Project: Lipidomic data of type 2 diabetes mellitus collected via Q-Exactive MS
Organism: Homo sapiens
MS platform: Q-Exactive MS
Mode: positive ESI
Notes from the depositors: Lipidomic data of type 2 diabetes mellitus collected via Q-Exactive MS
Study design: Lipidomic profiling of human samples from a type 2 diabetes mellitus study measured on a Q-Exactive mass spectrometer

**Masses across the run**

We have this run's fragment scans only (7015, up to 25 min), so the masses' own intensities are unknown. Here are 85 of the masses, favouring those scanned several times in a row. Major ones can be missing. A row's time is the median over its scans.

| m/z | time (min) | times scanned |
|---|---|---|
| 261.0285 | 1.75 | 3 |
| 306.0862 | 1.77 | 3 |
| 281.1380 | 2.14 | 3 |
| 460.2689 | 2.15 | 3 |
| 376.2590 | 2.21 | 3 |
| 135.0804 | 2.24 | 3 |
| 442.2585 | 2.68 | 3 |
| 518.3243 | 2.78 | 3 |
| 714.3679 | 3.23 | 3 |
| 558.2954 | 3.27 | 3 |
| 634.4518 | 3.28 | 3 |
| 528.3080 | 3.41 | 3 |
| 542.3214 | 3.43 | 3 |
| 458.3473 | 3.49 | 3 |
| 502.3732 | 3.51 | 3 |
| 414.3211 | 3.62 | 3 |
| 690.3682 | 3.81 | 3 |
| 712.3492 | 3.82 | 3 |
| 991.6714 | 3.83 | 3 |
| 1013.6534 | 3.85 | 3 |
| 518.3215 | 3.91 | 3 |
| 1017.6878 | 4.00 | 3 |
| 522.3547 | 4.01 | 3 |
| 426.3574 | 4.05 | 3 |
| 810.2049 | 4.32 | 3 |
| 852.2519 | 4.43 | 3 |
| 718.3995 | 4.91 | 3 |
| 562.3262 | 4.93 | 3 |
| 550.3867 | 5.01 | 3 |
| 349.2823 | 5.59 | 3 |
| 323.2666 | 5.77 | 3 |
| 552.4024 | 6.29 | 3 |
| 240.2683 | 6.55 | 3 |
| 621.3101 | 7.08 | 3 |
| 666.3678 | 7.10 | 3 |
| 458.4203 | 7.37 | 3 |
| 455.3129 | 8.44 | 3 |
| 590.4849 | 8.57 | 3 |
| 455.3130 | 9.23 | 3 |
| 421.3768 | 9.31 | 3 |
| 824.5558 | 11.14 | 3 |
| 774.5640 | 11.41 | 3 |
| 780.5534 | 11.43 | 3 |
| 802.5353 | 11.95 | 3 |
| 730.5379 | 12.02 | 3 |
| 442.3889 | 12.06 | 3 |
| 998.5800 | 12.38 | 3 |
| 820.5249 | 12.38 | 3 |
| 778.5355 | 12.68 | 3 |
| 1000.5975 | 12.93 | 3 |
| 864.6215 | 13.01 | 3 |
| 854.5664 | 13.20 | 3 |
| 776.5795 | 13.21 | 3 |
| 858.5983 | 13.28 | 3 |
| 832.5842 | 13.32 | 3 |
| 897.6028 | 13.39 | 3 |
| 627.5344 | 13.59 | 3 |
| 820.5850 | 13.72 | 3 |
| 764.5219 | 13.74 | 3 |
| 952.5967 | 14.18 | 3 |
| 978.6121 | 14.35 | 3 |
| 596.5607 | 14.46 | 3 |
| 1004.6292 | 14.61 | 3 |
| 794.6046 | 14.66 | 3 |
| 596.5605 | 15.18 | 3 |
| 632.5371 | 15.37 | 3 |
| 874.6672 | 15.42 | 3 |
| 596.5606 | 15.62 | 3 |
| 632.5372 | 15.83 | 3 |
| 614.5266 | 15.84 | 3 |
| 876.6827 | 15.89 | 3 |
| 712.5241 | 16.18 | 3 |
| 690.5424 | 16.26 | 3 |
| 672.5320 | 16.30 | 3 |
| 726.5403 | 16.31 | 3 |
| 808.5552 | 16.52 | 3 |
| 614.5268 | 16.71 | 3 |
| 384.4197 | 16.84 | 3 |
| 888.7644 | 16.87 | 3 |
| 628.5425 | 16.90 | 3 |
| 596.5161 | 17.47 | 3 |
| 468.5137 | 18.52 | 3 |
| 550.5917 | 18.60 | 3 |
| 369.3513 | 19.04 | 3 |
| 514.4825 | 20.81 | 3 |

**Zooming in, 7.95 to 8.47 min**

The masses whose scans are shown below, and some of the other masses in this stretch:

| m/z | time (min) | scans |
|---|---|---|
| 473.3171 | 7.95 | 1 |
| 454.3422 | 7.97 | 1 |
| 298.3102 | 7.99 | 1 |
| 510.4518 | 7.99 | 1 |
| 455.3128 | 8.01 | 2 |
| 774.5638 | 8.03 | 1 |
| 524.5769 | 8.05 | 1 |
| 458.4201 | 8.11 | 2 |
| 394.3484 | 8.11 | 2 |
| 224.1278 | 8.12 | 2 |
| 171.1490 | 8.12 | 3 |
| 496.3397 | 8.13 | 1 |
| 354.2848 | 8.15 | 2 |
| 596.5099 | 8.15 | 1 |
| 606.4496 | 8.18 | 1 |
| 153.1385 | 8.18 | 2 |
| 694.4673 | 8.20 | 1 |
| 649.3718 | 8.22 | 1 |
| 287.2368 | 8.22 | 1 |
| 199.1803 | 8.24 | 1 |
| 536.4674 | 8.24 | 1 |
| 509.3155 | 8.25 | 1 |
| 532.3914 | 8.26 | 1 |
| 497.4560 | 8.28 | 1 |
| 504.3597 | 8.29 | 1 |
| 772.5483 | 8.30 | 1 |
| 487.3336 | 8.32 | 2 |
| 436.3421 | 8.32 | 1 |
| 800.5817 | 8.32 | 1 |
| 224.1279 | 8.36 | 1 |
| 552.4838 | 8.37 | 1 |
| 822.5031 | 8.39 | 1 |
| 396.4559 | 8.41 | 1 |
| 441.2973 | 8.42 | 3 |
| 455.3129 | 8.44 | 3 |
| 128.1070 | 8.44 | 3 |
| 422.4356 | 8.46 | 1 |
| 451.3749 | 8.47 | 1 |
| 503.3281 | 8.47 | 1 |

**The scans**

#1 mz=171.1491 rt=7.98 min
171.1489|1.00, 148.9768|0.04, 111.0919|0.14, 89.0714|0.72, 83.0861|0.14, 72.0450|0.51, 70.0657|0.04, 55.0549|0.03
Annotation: Ion C9H19N2O+, likely [M+H]+ of C9H18N2O; structure open. Estimated probability 0.92.
Annotated peaks: 171.1489 C9H19N2O+ (precursor) | 111.0919 C6H11N2+ loss of C3H8O | 89.0714 C3H9N2O+ loss of C6H10 | 83.0861 C6H11+ loss of C3H8N2O | 72.0450 C3H6NO+ loss of C6H13N | 70.0657 C4H8N+ | 55.0549 C4H7+
Candidates for C9H18N2O [M+H]+, with the chance of each: 3-Cyclohexyl-1,1-dimethylurea, CN(C)C(=O)NC1CCCCC1: 28% | none of these: 72%

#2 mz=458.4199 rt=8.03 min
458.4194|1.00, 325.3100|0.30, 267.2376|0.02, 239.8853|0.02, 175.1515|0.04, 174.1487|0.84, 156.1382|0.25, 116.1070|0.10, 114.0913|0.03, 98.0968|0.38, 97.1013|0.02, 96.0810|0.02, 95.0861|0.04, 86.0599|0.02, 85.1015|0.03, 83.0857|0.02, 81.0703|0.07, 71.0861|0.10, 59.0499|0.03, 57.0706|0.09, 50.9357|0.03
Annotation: Composition C27H56NO4+; not identified further. Estimated probability 0.98. Class: Fatty Acyls.
Annotated peaks: 458.4194 C27H56NO4+ (precursor) | 325.3100 C21H41O2+ | 174.1487 C9H20NO2+ | 156.1382 C9H18NO+ | 116.1070 C6H14NO+ | 98.0968 C6H12N+ | 95.0861 C7H11+ | 81.0703 C6H9+ | 71.0861 C5H11+ | 57.0706 C4H9+

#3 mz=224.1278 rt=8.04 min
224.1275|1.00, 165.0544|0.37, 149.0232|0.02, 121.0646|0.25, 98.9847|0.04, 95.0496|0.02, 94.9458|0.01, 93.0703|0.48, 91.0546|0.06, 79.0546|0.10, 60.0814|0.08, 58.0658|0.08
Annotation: Composition C12H18NO3+; not identified further. Estimated probability 1.00.
Annotated peaks: 224.1275 C12H18NO3+ (precursor) | 165.0544 C9H9O3+ loss of C3H9N | 121.0646 C8H9O+ | 93.0703 C7H9+ | 91.0546 C7H7+ | 79.0546 C6H7+ | 60.0814 C3H10N+ | 58.0658 C3H8N+
Candidates for C12H18NO3 [M]+, with the chance of each: tyrosine betaine, C[N+](C)(C)C(Cc1ccc(O)cc1)C(=O)O: 10% | C[N+](C)(C)CC(OC(=O)O)c1ccccc1 (in silico): 5% | none of these: 85%

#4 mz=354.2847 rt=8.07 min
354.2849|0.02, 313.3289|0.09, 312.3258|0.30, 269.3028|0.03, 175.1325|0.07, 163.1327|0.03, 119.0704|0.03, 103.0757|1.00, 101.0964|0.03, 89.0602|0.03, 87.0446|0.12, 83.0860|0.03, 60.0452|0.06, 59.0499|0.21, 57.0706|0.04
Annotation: Ion C17H40NO6+, likely [M+NH4]+ of C17H36O6; structure open. Estimated probability 0.92. Class: Organooxygen compounds.
Annotated peaks: 354.2849 C17H40NO6+ (precursor) | 175.1325 C9H19O3+ | 103.0757 C5H11O2+ | 87.0446 C4H7O2+ | 59.0499 C3H7O+ | 57.0706 C4H9+
Candidates for C17H36O6 [M+NH4]+, with the chance of each: CCCCOCCOCCOCOCCOCCOCCCC: 41% | none of these: 59%

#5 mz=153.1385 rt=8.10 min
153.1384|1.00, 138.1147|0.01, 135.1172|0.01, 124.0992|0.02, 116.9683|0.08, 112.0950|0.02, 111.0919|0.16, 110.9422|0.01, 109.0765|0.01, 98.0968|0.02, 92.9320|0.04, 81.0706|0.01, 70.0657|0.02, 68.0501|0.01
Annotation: Composition C9H17N2+; not identified further. Estimated probability 0.99.
Annotated peaks: 153.1384 C9H17N2+ (precursor) | 111.0919 C6H11N2+ loss of C3H6 | 98.0968 C6H12N+ loss of C3H5N | 81.0706 C6H9+ loss of C3H8N2 | 70.0657 C4H8N+ loss of C5H9N | 68.0501 C4H6N+ loss of C5H11N

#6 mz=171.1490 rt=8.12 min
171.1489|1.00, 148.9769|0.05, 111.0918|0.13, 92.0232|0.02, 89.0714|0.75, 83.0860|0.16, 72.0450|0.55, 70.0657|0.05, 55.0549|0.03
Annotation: Ion C9H19N2O+, likely [M+H]+ of C9H18N2O; structure open. Estimated probability 0.92.
Annotated peaks: 171.1489 C9H19N2O+ (precursor) | 111.0918 C6H11N2+ loss of C3H8O | 89.0714 C3H9N2O+ loss of C6H10 | 83.0860 C6H11+ loss of C3H8N2O | 72.0450 C3H6NO+ loss of C6H13N | 70.0657 C4H8N+ | 55.0549 C4H7+
Candidates for C9H18N2O [M+H]+, with the chance of each: 3-Cyclohexyl-1,1-dimethylurea, CN(C)C(=O)NC1CCCCC1: 28% | none of these: 72%

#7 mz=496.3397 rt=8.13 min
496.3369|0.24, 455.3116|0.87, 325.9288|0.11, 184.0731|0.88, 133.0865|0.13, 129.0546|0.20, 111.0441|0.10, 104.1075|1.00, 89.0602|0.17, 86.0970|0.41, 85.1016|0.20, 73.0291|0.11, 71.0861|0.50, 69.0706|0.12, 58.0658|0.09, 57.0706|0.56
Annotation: Level 3: LPC 16:0 | C24H50NO7P | [M+H]+. Branching and the place of the chain on the backbone are not determined.
Annotated peaks: 496.3369 C24H51NO7P+ (precursor) | 184.0731 C5H15NO4P+ | 129.0546 C6H9O3+ | 111.0441 C6H7O2+ | 104.1075 C5H14NO+ | 86.0970 C5H12N+ | 85.1016 C6H13+ | 73.0291 C3H5O2+ | 71.0861 C5H11+ | 69.0706 C5H9+ | 58.0658 C3H8N+ | 57.0706 C4H9+

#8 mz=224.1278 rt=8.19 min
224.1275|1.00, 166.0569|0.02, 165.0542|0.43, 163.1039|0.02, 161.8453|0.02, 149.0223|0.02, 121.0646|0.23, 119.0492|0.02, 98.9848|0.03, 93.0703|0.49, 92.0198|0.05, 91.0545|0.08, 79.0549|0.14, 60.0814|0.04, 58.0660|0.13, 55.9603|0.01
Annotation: Composition C12H18NO3+; not identified further. Estimated probability 1.00.
Annotated peaks: 224.1275 C12H18NO3+ (precursor) | 165.0542 C9H9O3+ loss of C3H9N | 121.0646 C8H9O+ | 119.0492 C8H7O+ | 93.0703 C7H9+ | 91.0545 C7H7+ | 79.0549 C6H7+ | 60.0814 C3H10N+ | 58.0660 C3H8N+
Candidates for C12H18NO3 [M]+, with the chance of each: tyrosine betaine, C[N+](C)(C)C(Cc1ccc(O)cc1)C(=O)O: 10% | C[N+](C)(C)CC(OC(=O)O)c1ccccc1 (in silico): 5% | none of these: 85%

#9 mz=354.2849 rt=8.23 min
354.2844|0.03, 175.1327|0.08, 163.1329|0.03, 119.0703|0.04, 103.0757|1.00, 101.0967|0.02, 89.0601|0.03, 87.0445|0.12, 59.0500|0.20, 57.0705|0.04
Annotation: Ion C17H40NO6+, likely [M+NH4]+ of C17H36O6; structure open. Estimated probability 0.95.
Annotated peaks: 354.2844 C17H40NO6+ (precursor) | 175.1327 C9H19O3+ | 103.0757 C5H11O2+ | 87.0445 C4H7O2+ | 59.0500 C3H7O+ | 57.0705 C4H9+
Candidates for C17H36O6 [M+NH4]+, with the chance of each: CCCCOCCOCCOCOCCOCCOCCCC: 42% | none of these: 58%

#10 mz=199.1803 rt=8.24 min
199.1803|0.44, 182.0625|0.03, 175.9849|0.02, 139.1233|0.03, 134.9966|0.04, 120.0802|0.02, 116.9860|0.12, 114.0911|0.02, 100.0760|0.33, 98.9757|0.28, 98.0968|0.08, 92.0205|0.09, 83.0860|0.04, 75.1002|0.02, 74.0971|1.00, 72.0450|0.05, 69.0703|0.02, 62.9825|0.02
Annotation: Ion C11H23N2O+, likely [M+H]+ of C11H22N2O; structure open. Estimated probability 0.96.
Annotated peaks: 199.1803 C11H23N2O+ (precursor) | 100.0760 C5H10NO+ loss of C6H13N | 98.0968 C6H12N+ | 74.0971 C4H12N+ | 72.0450 C3H6NO+
Candidates for C11H22N2O [M+H]+, with the chance of each: 3-cyclohexyl-1,1-diethylurea, CCN(CC)C(=O)NC1CCCCC1: 13% | none of these: 87%

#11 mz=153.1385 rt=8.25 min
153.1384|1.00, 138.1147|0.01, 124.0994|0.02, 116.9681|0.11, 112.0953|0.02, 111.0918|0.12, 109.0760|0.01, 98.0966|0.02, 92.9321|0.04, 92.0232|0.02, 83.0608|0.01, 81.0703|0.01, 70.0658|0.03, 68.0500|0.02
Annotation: Composition C9H17N2+; not identified further. Estimated probability 0.99.
Annotated peaks: 153.1384 C9H17N2+ (precursor) | 111.0918 C6H11N2+ loss of C3H6 | 109.0760 C6H9N2+ loss of C3H8 | 98.0966 C6H12N+ loss of C3H5N | 83.0608 C4H7N2+ loss of C5H10 | 81.0703 C6H9+ loss of C3H8N2 | 70.0658 C4H8N+ loss of C5H9N | 68.0500 C4H6N+ loss of C5H11N

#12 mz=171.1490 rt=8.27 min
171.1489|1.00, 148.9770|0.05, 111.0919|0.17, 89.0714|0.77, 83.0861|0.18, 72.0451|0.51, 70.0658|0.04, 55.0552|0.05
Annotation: Ion C9H19N2O+, likely [M+H]+ of C9H18N2O; structure open. Estimated probability 0.92.
Annotated peaks: 171.1489 C9H19N2O+ (precursor) | 111.0919 C6H11N2+ loss of C3H8O | 89.0714 C3H9N2O+ loss of C6H10 | 83.0861 C6H11+ loss of C3H8N2O | 72.0451 C3H6NO+ loss of C6H13N | 70.0658 C4H8N+ | 55.0552 C4H7+
Candidates for C9H18N2O [M+H]+, with the chance of each: 3-Cyclohexyl-1,1-dimethylurea, CN(C)C(=O)NC1CCCCC1: 28% | none of these: 72%

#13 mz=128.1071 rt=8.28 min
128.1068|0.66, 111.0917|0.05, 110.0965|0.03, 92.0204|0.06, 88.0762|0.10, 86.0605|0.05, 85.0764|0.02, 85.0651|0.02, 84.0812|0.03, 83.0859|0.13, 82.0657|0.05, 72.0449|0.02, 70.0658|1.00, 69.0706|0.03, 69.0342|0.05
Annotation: Composition C7H14NO+; not identified further. Estimated probability 0.99.
Annotated peaks: 128.1068 C7H14NO+ (precursor) | 88.0762 C4H10NO+ loss of C3H4 | 86.0605 C4H8NO+ loss of C3H6 | 83.0859 C6H11+ loss of CH3NO | 82.0657 C5H8N+ loss of C2H6O | 70.0658 C4H8N+ loss of C3H6O | 69.0342 C4H5O+ loss of C3H9N

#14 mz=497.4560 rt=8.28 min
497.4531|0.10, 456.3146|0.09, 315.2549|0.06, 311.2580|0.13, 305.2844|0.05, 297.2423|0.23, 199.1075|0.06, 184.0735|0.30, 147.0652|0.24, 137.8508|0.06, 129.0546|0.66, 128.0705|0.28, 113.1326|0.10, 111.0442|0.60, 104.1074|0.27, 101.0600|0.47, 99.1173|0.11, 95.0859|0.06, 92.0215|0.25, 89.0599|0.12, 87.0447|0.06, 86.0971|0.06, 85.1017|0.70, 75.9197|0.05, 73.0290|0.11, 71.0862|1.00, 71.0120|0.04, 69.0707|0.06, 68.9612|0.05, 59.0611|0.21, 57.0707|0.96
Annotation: Composition C31H61O4+; not identified further. Estimated probability 0.99. Class: Fatty Acyls.
Annotated peaks: 497.4531 C31H61O4+ (precursor) | 315.2549 C18H35O4+ | 311.2580 C19H35O3+ | 297.2423 C18H33O3+ | 147.0652 C6H11O4+ | 129.0546 C6H9O3+ | 113.1326 C8H17+ | 111.0442 C6H7O2+ | 101.0600 C5H9O2+ | 99.1173 C7H15+ | 95.0859 C7H11+ | 87.0447 C4H7O2+ | 85.1017 C6H13+ | 73.0290 C3H5O2+ | 71.0862 C5H11+ | 71.0120 C3H3O2+ | 69.0707 C5H9+ | 57.0707 C4H9+

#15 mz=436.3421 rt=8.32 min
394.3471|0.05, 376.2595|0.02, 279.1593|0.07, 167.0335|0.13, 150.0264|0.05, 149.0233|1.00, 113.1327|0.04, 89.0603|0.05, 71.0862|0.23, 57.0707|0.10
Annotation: Ion C26H46NO4+, likely [M+NH4]+ of C26H42O4; structure open. Estimated probability 0.91. Class: Benzene and substituted derivatives.
Annotated peaks: 279.1593 C16H23O4+ | 167.0335 C8H7O4+ | 149.0233 C8H5O3+ | 113.1327 C8H17+ | 71.0862 C5H11+ | 57.0707 C4H9+
Candidates for C26H42O4 [M+NH4]+, with the chance of each: Dinonyl phthalate, CCCCCCCCCOC(=O)c1ccccc1C(=O)OCCCCCCCCC: 11% | Octyl decyl phthalate, CCCCCCCCCCOC(=O)c1ccccc1C(=O)OCCCCCCCC: 5% | 1-O-heptyl 2-O-undecyl benzene-1,2-dicarboxylate, CCCCCCCCCCCOC(=O)c1ccccc1C(=O)OCCCCCCC: 4% | bis(2-ethylheptyl) benzene-1,2-dicarboxylate, CCCCCC(CC)COC(=O)c1ccccc1C(=O)OCC(CC)CCCCC: 3% | none of these: 77%

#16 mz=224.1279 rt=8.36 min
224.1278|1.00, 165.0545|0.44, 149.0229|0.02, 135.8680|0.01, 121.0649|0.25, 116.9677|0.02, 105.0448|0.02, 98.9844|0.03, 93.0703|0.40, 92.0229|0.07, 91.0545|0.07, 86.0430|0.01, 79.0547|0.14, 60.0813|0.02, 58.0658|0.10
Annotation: Composition C12H18NO3+; not identified further. Estimated probability 1.00.
Annotated peaks: 224.1278 C12H18NO3+ (precursor) | 165.0545 C9H9O3+ loss of C3H9N | 121.0649 C8H9O+ | 93.0703 C7H9+ | 91.0545 C7H7+ | 79.0547 C6H7+ | 60.0813 C3H10N+ | 58.0658 C3H8N+
Candidates for C12H18NO3 [M]+, with the chance of each: tyrosine betaine, C[N+](C)(C)C(Cc1ccc(O)cc1)C(=O)O: 10% | C[N+](C)(C)CC(OC(=O)O)c1ccccc1 (in silico): 5% | none of these: 85%

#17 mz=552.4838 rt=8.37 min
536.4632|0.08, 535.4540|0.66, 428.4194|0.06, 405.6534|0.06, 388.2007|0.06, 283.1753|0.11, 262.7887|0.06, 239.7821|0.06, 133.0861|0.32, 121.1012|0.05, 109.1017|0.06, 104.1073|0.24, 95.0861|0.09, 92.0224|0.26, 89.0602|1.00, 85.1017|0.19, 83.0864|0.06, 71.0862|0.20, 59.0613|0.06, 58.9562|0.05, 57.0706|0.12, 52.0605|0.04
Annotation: Composition C30H66NO7+; not identified further. Estimated probability 0.91. Class: Organooxygen compounds.
Annotated peaks: 283.1753 C12H27O7+ | 121.1012 C9H13+ | 109.1017 C8H13+ | 95.0861 C7H11+ | 85.1017 C6H13+ | 83.0864 C6H11+ | 71.0862 C5H11+ | 57.0706 C4H9+

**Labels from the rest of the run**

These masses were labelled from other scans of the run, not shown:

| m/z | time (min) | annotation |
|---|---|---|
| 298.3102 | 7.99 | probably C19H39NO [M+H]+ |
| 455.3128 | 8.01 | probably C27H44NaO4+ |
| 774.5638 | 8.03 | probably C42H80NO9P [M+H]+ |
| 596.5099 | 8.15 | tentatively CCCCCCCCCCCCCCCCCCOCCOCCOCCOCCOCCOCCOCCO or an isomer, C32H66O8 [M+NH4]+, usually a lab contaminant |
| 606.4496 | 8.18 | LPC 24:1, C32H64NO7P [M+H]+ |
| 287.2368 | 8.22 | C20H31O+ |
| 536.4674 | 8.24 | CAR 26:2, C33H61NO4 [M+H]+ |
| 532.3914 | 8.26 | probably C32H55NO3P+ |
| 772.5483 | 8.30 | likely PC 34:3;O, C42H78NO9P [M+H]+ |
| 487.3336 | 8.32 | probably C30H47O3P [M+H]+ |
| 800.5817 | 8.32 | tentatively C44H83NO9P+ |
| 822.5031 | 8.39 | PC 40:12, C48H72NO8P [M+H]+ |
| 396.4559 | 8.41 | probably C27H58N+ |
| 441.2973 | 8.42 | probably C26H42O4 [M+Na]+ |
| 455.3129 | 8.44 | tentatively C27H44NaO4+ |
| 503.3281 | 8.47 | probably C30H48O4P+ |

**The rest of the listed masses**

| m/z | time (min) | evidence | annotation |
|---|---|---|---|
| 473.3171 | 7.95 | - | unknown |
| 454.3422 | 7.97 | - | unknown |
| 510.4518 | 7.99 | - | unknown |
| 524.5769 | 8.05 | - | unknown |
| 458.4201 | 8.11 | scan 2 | C27H56NO4+ |
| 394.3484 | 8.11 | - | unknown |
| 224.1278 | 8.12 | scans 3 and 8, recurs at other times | C12H18NO3+ (perhaps background, or a peak's tail) |
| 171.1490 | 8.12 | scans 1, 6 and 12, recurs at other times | probably C9H18N2O [M+H]+ (perhaps background, or a peak's tail) |
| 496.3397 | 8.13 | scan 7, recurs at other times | LPC 16:0, C24H50NO7P [M+H]+ (perhaps background, or a peak's tail) |
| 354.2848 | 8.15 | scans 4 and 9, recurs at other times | probably C17H36O6 [M+NH4]+ (perhaps background, or a peak's tail) |
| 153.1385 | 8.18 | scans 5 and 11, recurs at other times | C9H17N2+ (perhaps background, or a peak's tail) |
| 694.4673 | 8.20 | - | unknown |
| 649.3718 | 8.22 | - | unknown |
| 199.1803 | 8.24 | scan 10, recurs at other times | probably C11H22N2O [M+H]+ (perhaps background, or a peak's tail) |
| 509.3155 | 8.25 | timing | probably [M+Na]+ of the molecule that gives 487.3336 (C30H47O3P) |
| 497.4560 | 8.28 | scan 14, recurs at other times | C31H61O4+ (perhaps background, or a peak's tail) |
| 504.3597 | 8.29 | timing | probably [M+NH4]+ of the molecule that gives 487.3336 (C30H47O3P) |
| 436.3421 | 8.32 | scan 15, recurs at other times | probably C26H42O4 [M+NH4]+ (perhaps background, or a peak's tail) |
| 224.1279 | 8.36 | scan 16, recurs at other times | C12H18NO3+ (perhaps background, or a peak's tail) |
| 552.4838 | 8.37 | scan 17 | C30H66NO7+ |
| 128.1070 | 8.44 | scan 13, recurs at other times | C7H14NO+ (perhaps background, or a peak's tail) |
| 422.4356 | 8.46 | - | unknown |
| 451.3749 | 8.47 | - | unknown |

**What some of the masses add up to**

- At 8.32 min, 3 masses probably come from one molecule, C30H47O3P: 487.3336 [M+H]+, 509.3155 [M+Na]+ and 504.3597 [M+NH4]+.